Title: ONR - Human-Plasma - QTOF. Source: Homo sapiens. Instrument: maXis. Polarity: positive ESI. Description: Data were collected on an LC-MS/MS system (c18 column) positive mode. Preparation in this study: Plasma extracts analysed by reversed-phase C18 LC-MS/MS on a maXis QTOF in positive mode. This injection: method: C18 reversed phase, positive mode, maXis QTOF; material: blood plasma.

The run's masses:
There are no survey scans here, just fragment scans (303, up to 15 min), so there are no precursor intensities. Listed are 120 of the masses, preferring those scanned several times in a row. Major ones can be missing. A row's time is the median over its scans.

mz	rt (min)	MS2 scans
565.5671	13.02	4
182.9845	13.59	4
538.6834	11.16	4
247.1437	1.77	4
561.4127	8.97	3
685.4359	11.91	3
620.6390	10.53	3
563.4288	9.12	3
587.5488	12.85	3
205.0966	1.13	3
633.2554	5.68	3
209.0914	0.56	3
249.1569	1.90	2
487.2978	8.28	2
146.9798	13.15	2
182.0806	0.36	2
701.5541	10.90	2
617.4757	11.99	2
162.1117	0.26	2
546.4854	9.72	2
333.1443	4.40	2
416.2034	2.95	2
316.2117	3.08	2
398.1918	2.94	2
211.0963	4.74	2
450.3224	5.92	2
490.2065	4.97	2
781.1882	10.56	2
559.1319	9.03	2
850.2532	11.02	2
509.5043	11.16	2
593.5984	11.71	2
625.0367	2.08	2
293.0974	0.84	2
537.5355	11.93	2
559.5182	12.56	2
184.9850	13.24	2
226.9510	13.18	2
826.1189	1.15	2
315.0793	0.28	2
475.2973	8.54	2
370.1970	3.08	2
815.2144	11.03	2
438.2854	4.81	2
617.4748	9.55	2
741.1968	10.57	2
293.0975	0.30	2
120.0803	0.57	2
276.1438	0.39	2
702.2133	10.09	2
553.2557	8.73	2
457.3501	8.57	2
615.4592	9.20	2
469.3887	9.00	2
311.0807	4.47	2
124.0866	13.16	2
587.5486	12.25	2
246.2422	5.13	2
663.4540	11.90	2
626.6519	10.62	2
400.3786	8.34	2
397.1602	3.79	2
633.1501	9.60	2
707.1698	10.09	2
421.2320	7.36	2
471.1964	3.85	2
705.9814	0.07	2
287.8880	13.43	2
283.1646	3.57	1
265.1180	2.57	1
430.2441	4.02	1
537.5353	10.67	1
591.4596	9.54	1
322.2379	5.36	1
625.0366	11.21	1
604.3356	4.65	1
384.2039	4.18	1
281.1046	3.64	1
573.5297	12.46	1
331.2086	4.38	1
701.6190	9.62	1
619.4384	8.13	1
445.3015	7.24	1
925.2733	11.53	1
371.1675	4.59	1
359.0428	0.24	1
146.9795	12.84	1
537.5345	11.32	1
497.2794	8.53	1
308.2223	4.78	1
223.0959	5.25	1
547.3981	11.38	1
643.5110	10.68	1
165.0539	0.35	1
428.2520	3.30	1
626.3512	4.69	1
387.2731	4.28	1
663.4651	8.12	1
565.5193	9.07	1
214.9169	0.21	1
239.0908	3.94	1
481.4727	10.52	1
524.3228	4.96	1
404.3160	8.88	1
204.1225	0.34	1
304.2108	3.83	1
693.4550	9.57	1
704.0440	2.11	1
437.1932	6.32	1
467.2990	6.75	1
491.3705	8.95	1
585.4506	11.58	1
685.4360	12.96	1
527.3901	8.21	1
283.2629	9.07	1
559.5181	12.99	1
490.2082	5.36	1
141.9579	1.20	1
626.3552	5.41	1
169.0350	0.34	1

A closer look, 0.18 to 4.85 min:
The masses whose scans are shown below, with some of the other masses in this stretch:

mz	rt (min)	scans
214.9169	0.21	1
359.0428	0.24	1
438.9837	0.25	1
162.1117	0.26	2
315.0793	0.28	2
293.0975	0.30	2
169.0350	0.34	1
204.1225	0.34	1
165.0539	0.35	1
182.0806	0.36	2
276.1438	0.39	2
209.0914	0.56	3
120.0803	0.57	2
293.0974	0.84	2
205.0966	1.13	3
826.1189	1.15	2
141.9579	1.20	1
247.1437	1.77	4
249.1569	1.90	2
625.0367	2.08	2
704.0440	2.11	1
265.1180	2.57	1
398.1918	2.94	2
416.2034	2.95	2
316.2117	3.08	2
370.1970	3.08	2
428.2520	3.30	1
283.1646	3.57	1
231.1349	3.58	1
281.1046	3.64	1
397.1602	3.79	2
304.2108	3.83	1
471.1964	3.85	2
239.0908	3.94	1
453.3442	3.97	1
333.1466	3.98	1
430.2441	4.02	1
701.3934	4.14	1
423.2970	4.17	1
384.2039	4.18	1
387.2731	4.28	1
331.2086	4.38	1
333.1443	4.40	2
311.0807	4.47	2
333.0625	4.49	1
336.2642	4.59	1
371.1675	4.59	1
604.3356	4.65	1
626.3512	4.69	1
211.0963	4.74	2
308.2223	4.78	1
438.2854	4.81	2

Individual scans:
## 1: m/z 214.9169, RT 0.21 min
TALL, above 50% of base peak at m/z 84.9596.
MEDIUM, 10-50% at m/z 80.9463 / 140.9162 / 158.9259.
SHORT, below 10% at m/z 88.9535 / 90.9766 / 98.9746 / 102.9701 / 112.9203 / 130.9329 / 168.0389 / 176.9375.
Reads as inorganic or metal-containing ion. (p = 0.80)

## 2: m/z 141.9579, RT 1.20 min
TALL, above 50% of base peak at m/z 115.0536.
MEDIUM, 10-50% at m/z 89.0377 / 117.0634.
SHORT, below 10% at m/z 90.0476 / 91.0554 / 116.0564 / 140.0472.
No formula scored well. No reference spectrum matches.

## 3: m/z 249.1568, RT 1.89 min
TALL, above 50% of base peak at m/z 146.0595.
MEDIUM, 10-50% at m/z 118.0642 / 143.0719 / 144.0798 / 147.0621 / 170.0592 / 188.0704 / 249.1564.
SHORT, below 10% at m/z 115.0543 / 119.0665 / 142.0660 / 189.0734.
Best ion formula, uncertain: C12H22N2NaO2+. This ion alone may not settle the call. Some main peaks are unassigned, so the spectrum may be mixed.

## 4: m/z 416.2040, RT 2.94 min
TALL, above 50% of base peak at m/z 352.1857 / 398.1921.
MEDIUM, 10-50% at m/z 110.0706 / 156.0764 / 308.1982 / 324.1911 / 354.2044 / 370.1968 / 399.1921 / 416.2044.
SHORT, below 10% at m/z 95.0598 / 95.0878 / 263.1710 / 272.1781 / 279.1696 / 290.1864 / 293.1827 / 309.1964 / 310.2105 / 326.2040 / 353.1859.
Mass differences fit H2O to 398.1921, CH2O2 to 370.1968, CH2O2 + H2O to 352.1857. Fragments with one fitting formula: 95.0598 C5H7N2+. No formula scored well. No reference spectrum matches.

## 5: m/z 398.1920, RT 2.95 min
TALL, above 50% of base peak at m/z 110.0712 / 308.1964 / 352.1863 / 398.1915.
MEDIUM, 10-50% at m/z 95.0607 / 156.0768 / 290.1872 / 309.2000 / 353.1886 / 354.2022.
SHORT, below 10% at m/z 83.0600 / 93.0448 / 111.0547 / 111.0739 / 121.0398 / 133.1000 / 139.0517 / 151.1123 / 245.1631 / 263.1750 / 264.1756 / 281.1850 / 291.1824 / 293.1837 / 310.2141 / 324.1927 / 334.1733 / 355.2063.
C18H28N3O7+; most likely C18H27N3O7 as [M+H]+. No structure assigned. (p = 0.90).
Fragment ions: 83.0600 = C4H7N2+; 93.0448 = C5H5N2+; 95.0607 = C5H7N2+; 110.0712 = C5H8N3+; 111.0547 = C5H7N2O+; 121.0398 = C6H5N2O+; 133.1000 = C10H13+; 156.0768 = C6H10N3O2+; 245.1631 = C15H21N2O+; 263.1750 = C15H23N2O2+; 281.1850 = C15H25N2O3+; 290.1872 = C16H24N3O2+; 293.1837 = C16H25N2O3+; 308.1964 = C16H26N3O3+ loss of C2H2O4; 334.1733 = C17H24N3O4+ loss of CH2O2 + H2O; 352.1863 = C17H26N3O5+ loss of CH2O2; 354.2022 = C17H28N3O5+ loss of CO2; 398.1915 = C18H28N3O7+ (precursor)
Ranked candidates for C18H27N3O7 [M+H]+: 0.17 O=C(CCCCCCCCC(C(=O)O)C(=O)O)NC(Cc1cnc[nH]1)C(=O)O (in silico); 0.83 something else

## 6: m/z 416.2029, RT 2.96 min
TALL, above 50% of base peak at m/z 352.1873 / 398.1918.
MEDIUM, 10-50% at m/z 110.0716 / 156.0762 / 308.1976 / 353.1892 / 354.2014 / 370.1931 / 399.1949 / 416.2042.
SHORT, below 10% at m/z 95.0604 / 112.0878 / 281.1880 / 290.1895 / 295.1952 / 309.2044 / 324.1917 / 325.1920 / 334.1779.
Best ion formula, uncertain: C18H30N3O8+. This ion alone may not settle the call. (p = 0.79).
Fragment ions: 95.0604 = C5H7N2+; 110.0716 = C5H8N3+; 156.0762 = C6H10N3O2+; 308.1976 = C16H26N3O3+; 324.1917 = C16H26N3O4+ loss of C2H4O4; 352.1873 = C17H26N3O5+ loss of CH2O2 + H2O; 354.2014 = C17H28N3O5+ loss of CH2O3; 370.1931 = C17H28N3O6+ loss of CH2O2; 398.1918 = C18H28N3O7+ loss of H2O; 416.2042 = C18H30N3O8+ (precursor)

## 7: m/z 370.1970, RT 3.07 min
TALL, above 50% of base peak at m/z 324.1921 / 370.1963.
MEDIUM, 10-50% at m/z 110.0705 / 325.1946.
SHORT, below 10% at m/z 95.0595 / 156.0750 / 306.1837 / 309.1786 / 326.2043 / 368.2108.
C17H28N3O6+; most likely C17H27N3O6 as [M+H]+. No structure assigned. (p = 0.86). Class: Carboxylic acids and derivatives.
Fragment ions: 95.0595 = C5H7N2+; 110.0705 = C5H8N3+; 309.1786 = C16H25N2O4+ loss of CH3NO2; 324.1921 = C16H26N3O4+ loss of CH2O2; 326.2043 = C16H28N3O4+ loss of CO2; 370.1963 = C17H28N3O6+ (precursor)
Ranked candidates for C17H27N3O6 [M+H]+: 0.09 O=C(O)CCCCCCCCC(O)C(=O)NC(Cc1cnc[nH]1)C(=O)O (in silico); 0.05 O=C(O)CCCCCCCC(O)CC(=O)NC(Cc1cnc[nH]1)C(=O)O (in silico); 0.86 something else

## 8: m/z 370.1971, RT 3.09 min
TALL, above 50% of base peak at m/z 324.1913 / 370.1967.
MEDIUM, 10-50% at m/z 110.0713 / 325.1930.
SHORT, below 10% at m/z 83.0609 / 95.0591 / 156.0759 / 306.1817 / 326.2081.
C17H28N3O6+; most likely C17H27N3O6 as [M+H]+. No structure assigned. (p = 0.86). Class: Carboxylic acids and derivatives.
Fragment ions: 110.0713 = C5H8N3+; 156.0759 = C6H10N3O2+; 306.1817 = C16H24N3O3+ loss of CH2O2 + H2O; 324.1913 = C16H26N3O4+ loss of CH2O2; 326.2081 = C16H28N3O4+ loss of CO2; 370.1967 = C17H28N3O6+ (precursor)
Ranked candidates for C17H27N3O6 [M+H]+: 0.09 O=C(O)CCCCCCCCC(O)C(=O)NC(Cc1cnc[nH]1)C(=O)O (in silico); 0.05 O=C(O)CCCCCCCC(O)CC(=O)NC(Cc1cnc[nH]1)C(=O)O (in silico); 0.86 something else

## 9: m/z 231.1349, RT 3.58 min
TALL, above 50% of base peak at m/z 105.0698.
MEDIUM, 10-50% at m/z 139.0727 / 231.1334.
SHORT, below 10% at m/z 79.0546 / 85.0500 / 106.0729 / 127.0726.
[M+H]+ of C11H14N6; best candidate, uncertain: 2-N-[(2-methylphenyl)methyl]-1,3,5-triazine-2,4,6-triamine, Cc1ccccc1CNc1nc(N)nc(N)n1. (p = 0.50). Class: Benzene and substituted derivatives.
Fragment ions: 79.0546 = C6H7+; 231.1334 = C11H15N6+ (precursor)
Ranked candidates for C11H14N6 [M+H]+: 0.50 2-N-[(2-methylphenyl)methyl]-1,3,5-triazine-2,4,6-triamine, Cc1ccccc1CNc1nc(N)nc(N)n1; 0.04 2-N-[(4-methylphenyl)methyl]-1,3,5-triazine-2,4,6-triamine, Cc1ccc(CNc2nc(N)nc(N)n2)cc1; 0.46 something else

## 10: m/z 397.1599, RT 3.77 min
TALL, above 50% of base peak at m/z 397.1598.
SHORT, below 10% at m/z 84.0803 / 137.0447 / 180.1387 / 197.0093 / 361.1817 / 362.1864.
Mass differences fit HCl to 361.1817. Fragments with one fitting formula: 84.0803 C5H10N+. Often a marker: 84.0803 (lysine or pipecolate immonium); isomers are possible. No formula scored well. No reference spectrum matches.

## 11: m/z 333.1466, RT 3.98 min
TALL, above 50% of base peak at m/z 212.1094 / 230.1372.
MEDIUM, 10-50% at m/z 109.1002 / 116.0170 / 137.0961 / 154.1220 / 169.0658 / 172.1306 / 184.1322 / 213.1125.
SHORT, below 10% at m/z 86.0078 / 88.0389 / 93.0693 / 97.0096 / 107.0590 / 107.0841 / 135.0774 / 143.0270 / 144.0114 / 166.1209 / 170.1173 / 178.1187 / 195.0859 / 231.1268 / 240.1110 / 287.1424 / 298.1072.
C14H25N2O5S+; most likely C14H24N2O5S as [M+H]+. No structure assigned. (p = 0.85). Class: Carboxylic acids and derivatives.
Fragment ions: 88.0389 = C3H6NO2+; 93.0693 = C7H9+; 97.0096 = C5H5S+; 107.0590 = C6H7N2+; 107.0841 = C8H11+; 109.1002 = C8H13+; 116.0170 = C4H6NOS+; 137.0961 = C9H13O+; 143.0270 = C5H7N2OS+; 144.0114 = C5H6NO2S+; 154.1220 = C9H16NO+; 166.1209 = C10H16NO+; 170.1173 = C9H16NO2+; 184.1322 = C10H18NO2+; 212.1094 = C11H18NOS+; 230.1372 = C11H20NO4+; 287.1424 = C13H23N2O3S+ loss of CH2O2
Ranked candidates for C14H24N2O5S [M+H]+: 0.17 O=C(O)CCCCCCCC1NC(C(=O)NCC(=O)O)CS1 (in silico); 0.83 something else

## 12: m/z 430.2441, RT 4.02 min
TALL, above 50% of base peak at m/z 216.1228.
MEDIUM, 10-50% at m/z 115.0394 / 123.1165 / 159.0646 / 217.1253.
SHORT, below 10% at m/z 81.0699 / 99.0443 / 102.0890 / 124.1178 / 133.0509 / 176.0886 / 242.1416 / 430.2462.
[M+H]+ of C21H35NO8, probably COC(=O)CCC(=O)OCCN1C(C)(C)CC(OC(=O)CCC(=O)OC)CC1(C)C. (p = 0.78). Class: Carboxylic acids and derivatives.
Fragment ions: 81.0699 = C6H9+; 99.0443 = C5H7O2+; 115.0394 = C5H7O3+ from *C(=O)CCC(=O)OC; 123.1165 = C9H15+; 159.0646 = C7H11O4+ from *CCOC(=O)CCC(=O)OC; 216.1228 = C10H18NO4+; 430.2462 = C21H36NO8+ (precursor)
Ranked candidates for C21H35NO8 [M+H]+: 0.78 COC(=O)CCC(=O)OCCN1C(C)(C)CC(OC(=O)CCC(=O)OC)CC1(C)C; 0.22 something else

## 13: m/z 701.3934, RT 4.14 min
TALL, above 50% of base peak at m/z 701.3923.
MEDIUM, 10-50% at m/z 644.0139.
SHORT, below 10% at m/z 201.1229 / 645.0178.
Best ion formula, uncertain: C30H62NaO16+. This ion alone may not settle the call.

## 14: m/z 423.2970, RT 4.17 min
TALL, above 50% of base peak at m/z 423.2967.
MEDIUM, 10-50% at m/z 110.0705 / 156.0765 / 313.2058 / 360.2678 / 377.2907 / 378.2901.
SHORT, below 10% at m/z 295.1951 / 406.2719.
Best ion formula, uncertain: C22H39N4O4+. (p = 0.59).
Fragment ions: 110.0705 = C5H8N3+; 156.0765 = C6H10N3O2+; 377.2907 = C21H37N4O2+ loss of CH2O2; 423.2967 = C22H39N4O4+ (precursor)
Ranked candidates for C22H38N4O4 [M+H]+: 0.09 CCCCCCCCCCCCC(=O)NCCC(=O)NC(Cc1cnc[nH]1)C(=O)O; 0.04 CCCCCCCCCCC(=O)NC(C(=O)NC(Cc1cnc[nH]1)C(=O)O)C(C)C (in silico); 0.03 CC(C)CCCCCCCC(=O)NC(C(=O)NC(Cc1cnc[nH]1)C(=O)O)C(C)C (in silico); 0.84 something else

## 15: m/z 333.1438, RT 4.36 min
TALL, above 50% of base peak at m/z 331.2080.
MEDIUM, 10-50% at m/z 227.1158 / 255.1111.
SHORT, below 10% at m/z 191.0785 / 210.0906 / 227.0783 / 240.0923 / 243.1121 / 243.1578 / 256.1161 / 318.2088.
Composition C17H21N2O5+; not identified further. This scan alone may not settle the call. Some main peaks are unassigned, so the spectrum may be mixed.

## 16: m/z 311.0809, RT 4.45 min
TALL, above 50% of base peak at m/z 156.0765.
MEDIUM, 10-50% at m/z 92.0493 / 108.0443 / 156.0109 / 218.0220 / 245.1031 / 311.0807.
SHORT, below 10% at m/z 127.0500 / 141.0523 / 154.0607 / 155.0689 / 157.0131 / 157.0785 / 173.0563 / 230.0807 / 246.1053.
[M+H]+ of C12H14N4O4S, probably Sulfadimethoxine, COc1cc(NS(=O)(=O)c2ccc(N)cc2)nc(OC)n1. (p = 0.79). Class: Benzene and substituted derivatives.
Fragment ions: 92.0493 = C6H6N+ from *c1ccc(N)cc1; 108.0443 = C6H6NO+; 127.0500 = C5H7N2O2+; 154.0607 = C6H8N3O2+ from *Nc1cc(OC)nc(OC)n1; 155.0689 = C8H11O3+; 156.0109 = C6H6NO2S+ from *S(=O)(=O)c1ccc(N)cc1; 156.0765 = C6H10N3O2+ from *Nc1cc(OC)nc(OC)n1; 173.0563 = C6H9N2O4+; 218.0220 = C6H8N3O4S+ from *S(=O)(=O)Nc1cc(OC)nc(OC)n1; 245.1031 = C12H13N4O2+ loss of H2O2S; 311.0807 = C12H15N4O4S+ (precursor)
Ranked candidates for C12H14N4O4S [M+H]+: 0.79 Sulfadimethoxine, COc1cc(NS(=O)(=O)c2ccc(N)cc2)nc(OC)n1; 0.09 sulphamoprine, COc1cc(OC)nc(NS(=O)(=O)c2ccc(N)cc2)n1; 0.05 Sulfadoxine, COc1ncnc(NS(=O)(=O)c2ccc(N)cc2)c1OC; 0.07 something else

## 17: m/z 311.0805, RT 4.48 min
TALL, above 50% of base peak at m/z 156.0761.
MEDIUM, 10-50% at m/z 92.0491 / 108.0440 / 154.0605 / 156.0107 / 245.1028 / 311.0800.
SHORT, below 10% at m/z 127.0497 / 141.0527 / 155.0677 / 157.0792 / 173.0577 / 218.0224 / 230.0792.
[M+H]+ of C12H14N4O4S, probably Sulfadimethoxine, COc1cc(NS(=O)(=O)c2ccc(N)cc2)nc(OC)n1. (p = 0.79). Class: Benzene and substituted derivatives.
Fragment ions: 92.0491 = C6H6N+ from *c1ccc(N)cc1; 108.0440 = C6H6NO+; 154.0605 = C6H8N3O2+ from *Nc1cc(OC)nc(OC)n1; 156.0107 = C6H6NO2S+ from *S(=O)(=O)c1ccc(N)cc1; 156.0761 = C6H10N3O2+ from *Nc1cc(OC)nc(OC)n1; 218.0224 = C6H8N3O4S+ from *S(=O)(=O)Nc1cc(OC)nc(OC)n1; 245.1028 = C12H13N4O2+ loss of H2O2S; 311.0800 = C12H15N4O4S+ (precursor)
Ranked candidates for C12H14N4O4S [M+H]+: 0.79 Sulfadimethoxine, COc1cc(NS(=O)(=O)c2ccc(N)cc2)nc(OC)n1; 0.09 sulphamoprine, COc1cc(OC)nc(NS(=O)(=O)c2ccc(N)cc2)n1; 0.05 Sulfadoxine, COc1ncnc(NS(=O)(=O)c2ccc(N)cc2)c1OC; 0.07 something else

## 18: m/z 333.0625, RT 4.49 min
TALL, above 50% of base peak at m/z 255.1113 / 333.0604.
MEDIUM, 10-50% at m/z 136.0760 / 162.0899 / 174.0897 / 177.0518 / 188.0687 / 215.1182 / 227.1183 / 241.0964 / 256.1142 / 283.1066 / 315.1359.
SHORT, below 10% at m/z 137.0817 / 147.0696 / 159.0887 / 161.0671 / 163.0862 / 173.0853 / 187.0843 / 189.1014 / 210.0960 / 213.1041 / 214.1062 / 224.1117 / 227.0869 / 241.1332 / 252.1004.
Comes out with scan 16, and together they fit one molecule, C12H14N4O4S, as [M+H]+ there and [M+Na]+ here. The ion is then C12H14N4NaO4S+.

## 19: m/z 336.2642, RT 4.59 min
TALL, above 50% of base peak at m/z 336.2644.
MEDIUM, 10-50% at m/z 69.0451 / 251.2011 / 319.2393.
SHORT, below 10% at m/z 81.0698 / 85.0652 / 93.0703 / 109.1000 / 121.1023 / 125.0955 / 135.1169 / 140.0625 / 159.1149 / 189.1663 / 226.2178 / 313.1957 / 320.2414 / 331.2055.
Best ion formula, uncertain: C19H34N3O2+. This scan alone may not settle the call. (p = 0.74).
Fragment ions: 69.0451 = C3H5N2+; 81.0698 = C6H9+; 85.0652 = C5H9O+; 93.0703 = C7H9+; 109.1000 = C8H13+; 125.0955 = C8H13O+; 135.1169 = C10H15+; 140.0625 = C11H8+•; 251.2011 = C16H27O2+ loss of C3H7N3; 336.2644 = C19H34N3O2+ (precursor)

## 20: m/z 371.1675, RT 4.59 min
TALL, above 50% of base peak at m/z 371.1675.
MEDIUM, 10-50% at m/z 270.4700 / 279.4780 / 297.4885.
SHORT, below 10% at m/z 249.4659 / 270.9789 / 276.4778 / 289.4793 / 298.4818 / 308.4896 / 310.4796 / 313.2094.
Best ion formula, uncertain: C16H28NaO8+. This scan alone may not settle the call.

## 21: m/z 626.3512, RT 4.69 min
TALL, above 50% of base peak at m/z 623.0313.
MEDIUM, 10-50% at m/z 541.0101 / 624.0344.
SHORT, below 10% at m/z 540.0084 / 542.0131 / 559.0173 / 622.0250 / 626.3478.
Best ion formula, uncertain: C32H52NO11+. This scan alone may not settle the call. Some main peaks are unassigned, so the spectrum may be mixed.

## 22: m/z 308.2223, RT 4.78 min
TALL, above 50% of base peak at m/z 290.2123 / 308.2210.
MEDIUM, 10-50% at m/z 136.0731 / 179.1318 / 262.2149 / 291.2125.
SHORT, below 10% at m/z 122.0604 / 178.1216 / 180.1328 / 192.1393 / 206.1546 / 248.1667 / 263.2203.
C18H30NO3+; most likely C18H29NO3 as [M+H]+. No structure assigned. This scan alone may not settle the call. (p = 0.90).
Fragment ions: 122.0604 = C7H8NO+; 206.1546 = C13H20NO+; 262.2149 = C17H28NO+ loss of CH2O2; 290.2123 = C18H28NO2+ loss of H2O; 308.2210 = C18H30NO3+ (precursor)
Ranked candidates for C18H29NO3 [M+H]+: 0.05 1-hydroxy-12-(5-hydroxy-6-methylpyridin-2-yl)dodecan-6-one, Cc1nc(CCCCCCC(=O)CCCCCO)ccc1O; 0.03 12-(4-hydroxyanilino)dodecanoic acid, O=C(O)CCCCCCCCCCCNc1ccc(O)cc1; 0.03 O=C(O)CC1(CN2CC3(CCCCC3)CC2=O)CCCCC1; 0.89 something else

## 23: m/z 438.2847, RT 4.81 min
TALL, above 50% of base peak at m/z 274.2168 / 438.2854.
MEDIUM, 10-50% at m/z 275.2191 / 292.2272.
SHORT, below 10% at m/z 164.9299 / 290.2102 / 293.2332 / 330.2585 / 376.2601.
Best ion formula, uncertain: C24H40NO6+. (p = 0.57).
Fragment ions: 274.2168 = C18H28NO+; 290.2102 = C18H28NO2+; 292.2272 = C18H30NO2+; 376.2601 = C23H36O4+•; 438.2854 = C24H40NO6+ (precursor)

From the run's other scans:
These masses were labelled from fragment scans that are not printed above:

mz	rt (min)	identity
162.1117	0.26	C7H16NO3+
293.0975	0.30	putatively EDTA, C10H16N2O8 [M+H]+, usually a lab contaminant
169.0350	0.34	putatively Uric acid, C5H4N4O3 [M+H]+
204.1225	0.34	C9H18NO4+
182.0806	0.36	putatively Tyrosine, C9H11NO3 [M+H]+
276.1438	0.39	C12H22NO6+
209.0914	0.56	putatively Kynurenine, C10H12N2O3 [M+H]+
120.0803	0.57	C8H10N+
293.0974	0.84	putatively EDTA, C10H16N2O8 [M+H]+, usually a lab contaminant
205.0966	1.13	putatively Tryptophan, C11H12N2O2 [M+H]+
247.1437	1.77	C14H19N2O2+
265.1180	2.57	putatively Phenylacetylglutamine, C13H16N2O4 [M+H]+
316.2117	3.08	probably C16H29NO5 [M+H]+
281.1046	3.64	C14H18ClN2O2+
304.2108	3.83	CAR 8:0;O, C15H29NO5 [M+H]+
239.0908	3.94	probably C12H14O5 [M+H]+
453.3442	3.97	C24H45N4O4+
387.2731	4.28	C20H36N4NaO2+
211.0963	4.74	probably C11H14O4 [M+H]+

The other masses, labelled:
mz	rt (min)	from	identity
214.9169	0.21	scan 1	probably an inorganic or metal-containing ion
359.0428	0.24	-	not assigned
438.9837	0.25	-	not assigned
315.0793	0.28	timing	probably [M+Na]+ of the molecule that gives 293.0975 (putatively EDTA), usually a lab contaminant
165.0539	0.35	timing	probably [M+H-NH3]+ of the molecule that gives 182.0806 (putatively Tyrosine)
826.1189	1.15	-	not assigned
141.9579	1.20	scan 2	not assigned
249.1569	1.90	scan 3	tentatively C12H22N2NaO2+ (the spectrum may be mixed)
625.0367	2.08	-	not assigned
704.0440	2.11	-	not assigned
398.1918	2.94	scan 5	probably C18H27N3O7 [M+H]+
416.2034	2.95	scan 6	tentatively C18H30N3O8+
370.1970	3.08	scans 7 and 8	probably C17H27N3O6 [M+H]+
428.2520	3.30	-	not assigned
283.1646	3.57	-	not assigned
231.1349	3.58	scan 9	tentatively 2-N-[(2-methylphenyl)methyl]-1,3,5-triazine-2,4,6-triamine, C11H14N6 [M+H]+
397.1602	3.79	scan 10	not assigned
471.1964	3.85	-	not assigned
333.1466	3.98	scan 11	probably C14H24N2O5S [M+H]+
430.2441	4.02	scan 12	likely COC(=O)CCC(=O)OCCN1C(C)(C)CC(OC(=O)CCC(=O)OC)CC1(C)C, C21H35NO8 [M+H]+, usually a lab contaminant
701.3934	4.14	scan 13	tentatively C30H62NaO16+
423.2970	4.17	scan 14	tentatively C22H39N4O4+
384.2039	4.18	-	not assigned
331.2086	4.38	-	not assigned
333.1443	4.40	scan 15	probably C17H21N2O5+ (the spectrum may be mixed)
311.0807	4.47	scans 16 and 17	likely Sulfadimethoxine, C12H14N4O4S [M+H]+, often an added standard
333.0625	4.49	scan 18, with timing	probably [M+Na]+ of the molecule that gives 311.0807 (likely Sulfadimethoxine), often an added standard
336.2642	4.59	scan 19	tentatively C19H34N3O2+
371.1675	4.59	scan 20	tentatively C16H28NaO8+
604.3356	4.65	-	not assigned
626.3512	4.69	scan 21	tentatively C32H52NO11+ (the spectrum may be mixed)
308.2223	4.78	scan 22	probably C18H29NO3 [M+H]+
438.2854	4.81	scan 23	tentatively C24H40NO6+

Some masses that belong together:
- At 0.30 min, 2 masses probably come from one molecule, putatively EDTA (C10H16N2O8), usually a lab contaminant: 293.0975 [M+H]+ and 315.0793 [M+Na]+.
- At 0.36 min, 2 masses probably come from one molecule, putatively Tyrosine (C9H11NO3): 182.0806 [M+H]+ and 165.0539 [M+H-NH3]+.
- At 4.47 min, 2 masses probably come from one molecule, likely Sulfadimethoxine (C12H14N4O4S), often an added standard: 311.0807 [M+H]+ and 333.0625 [M+Na]+.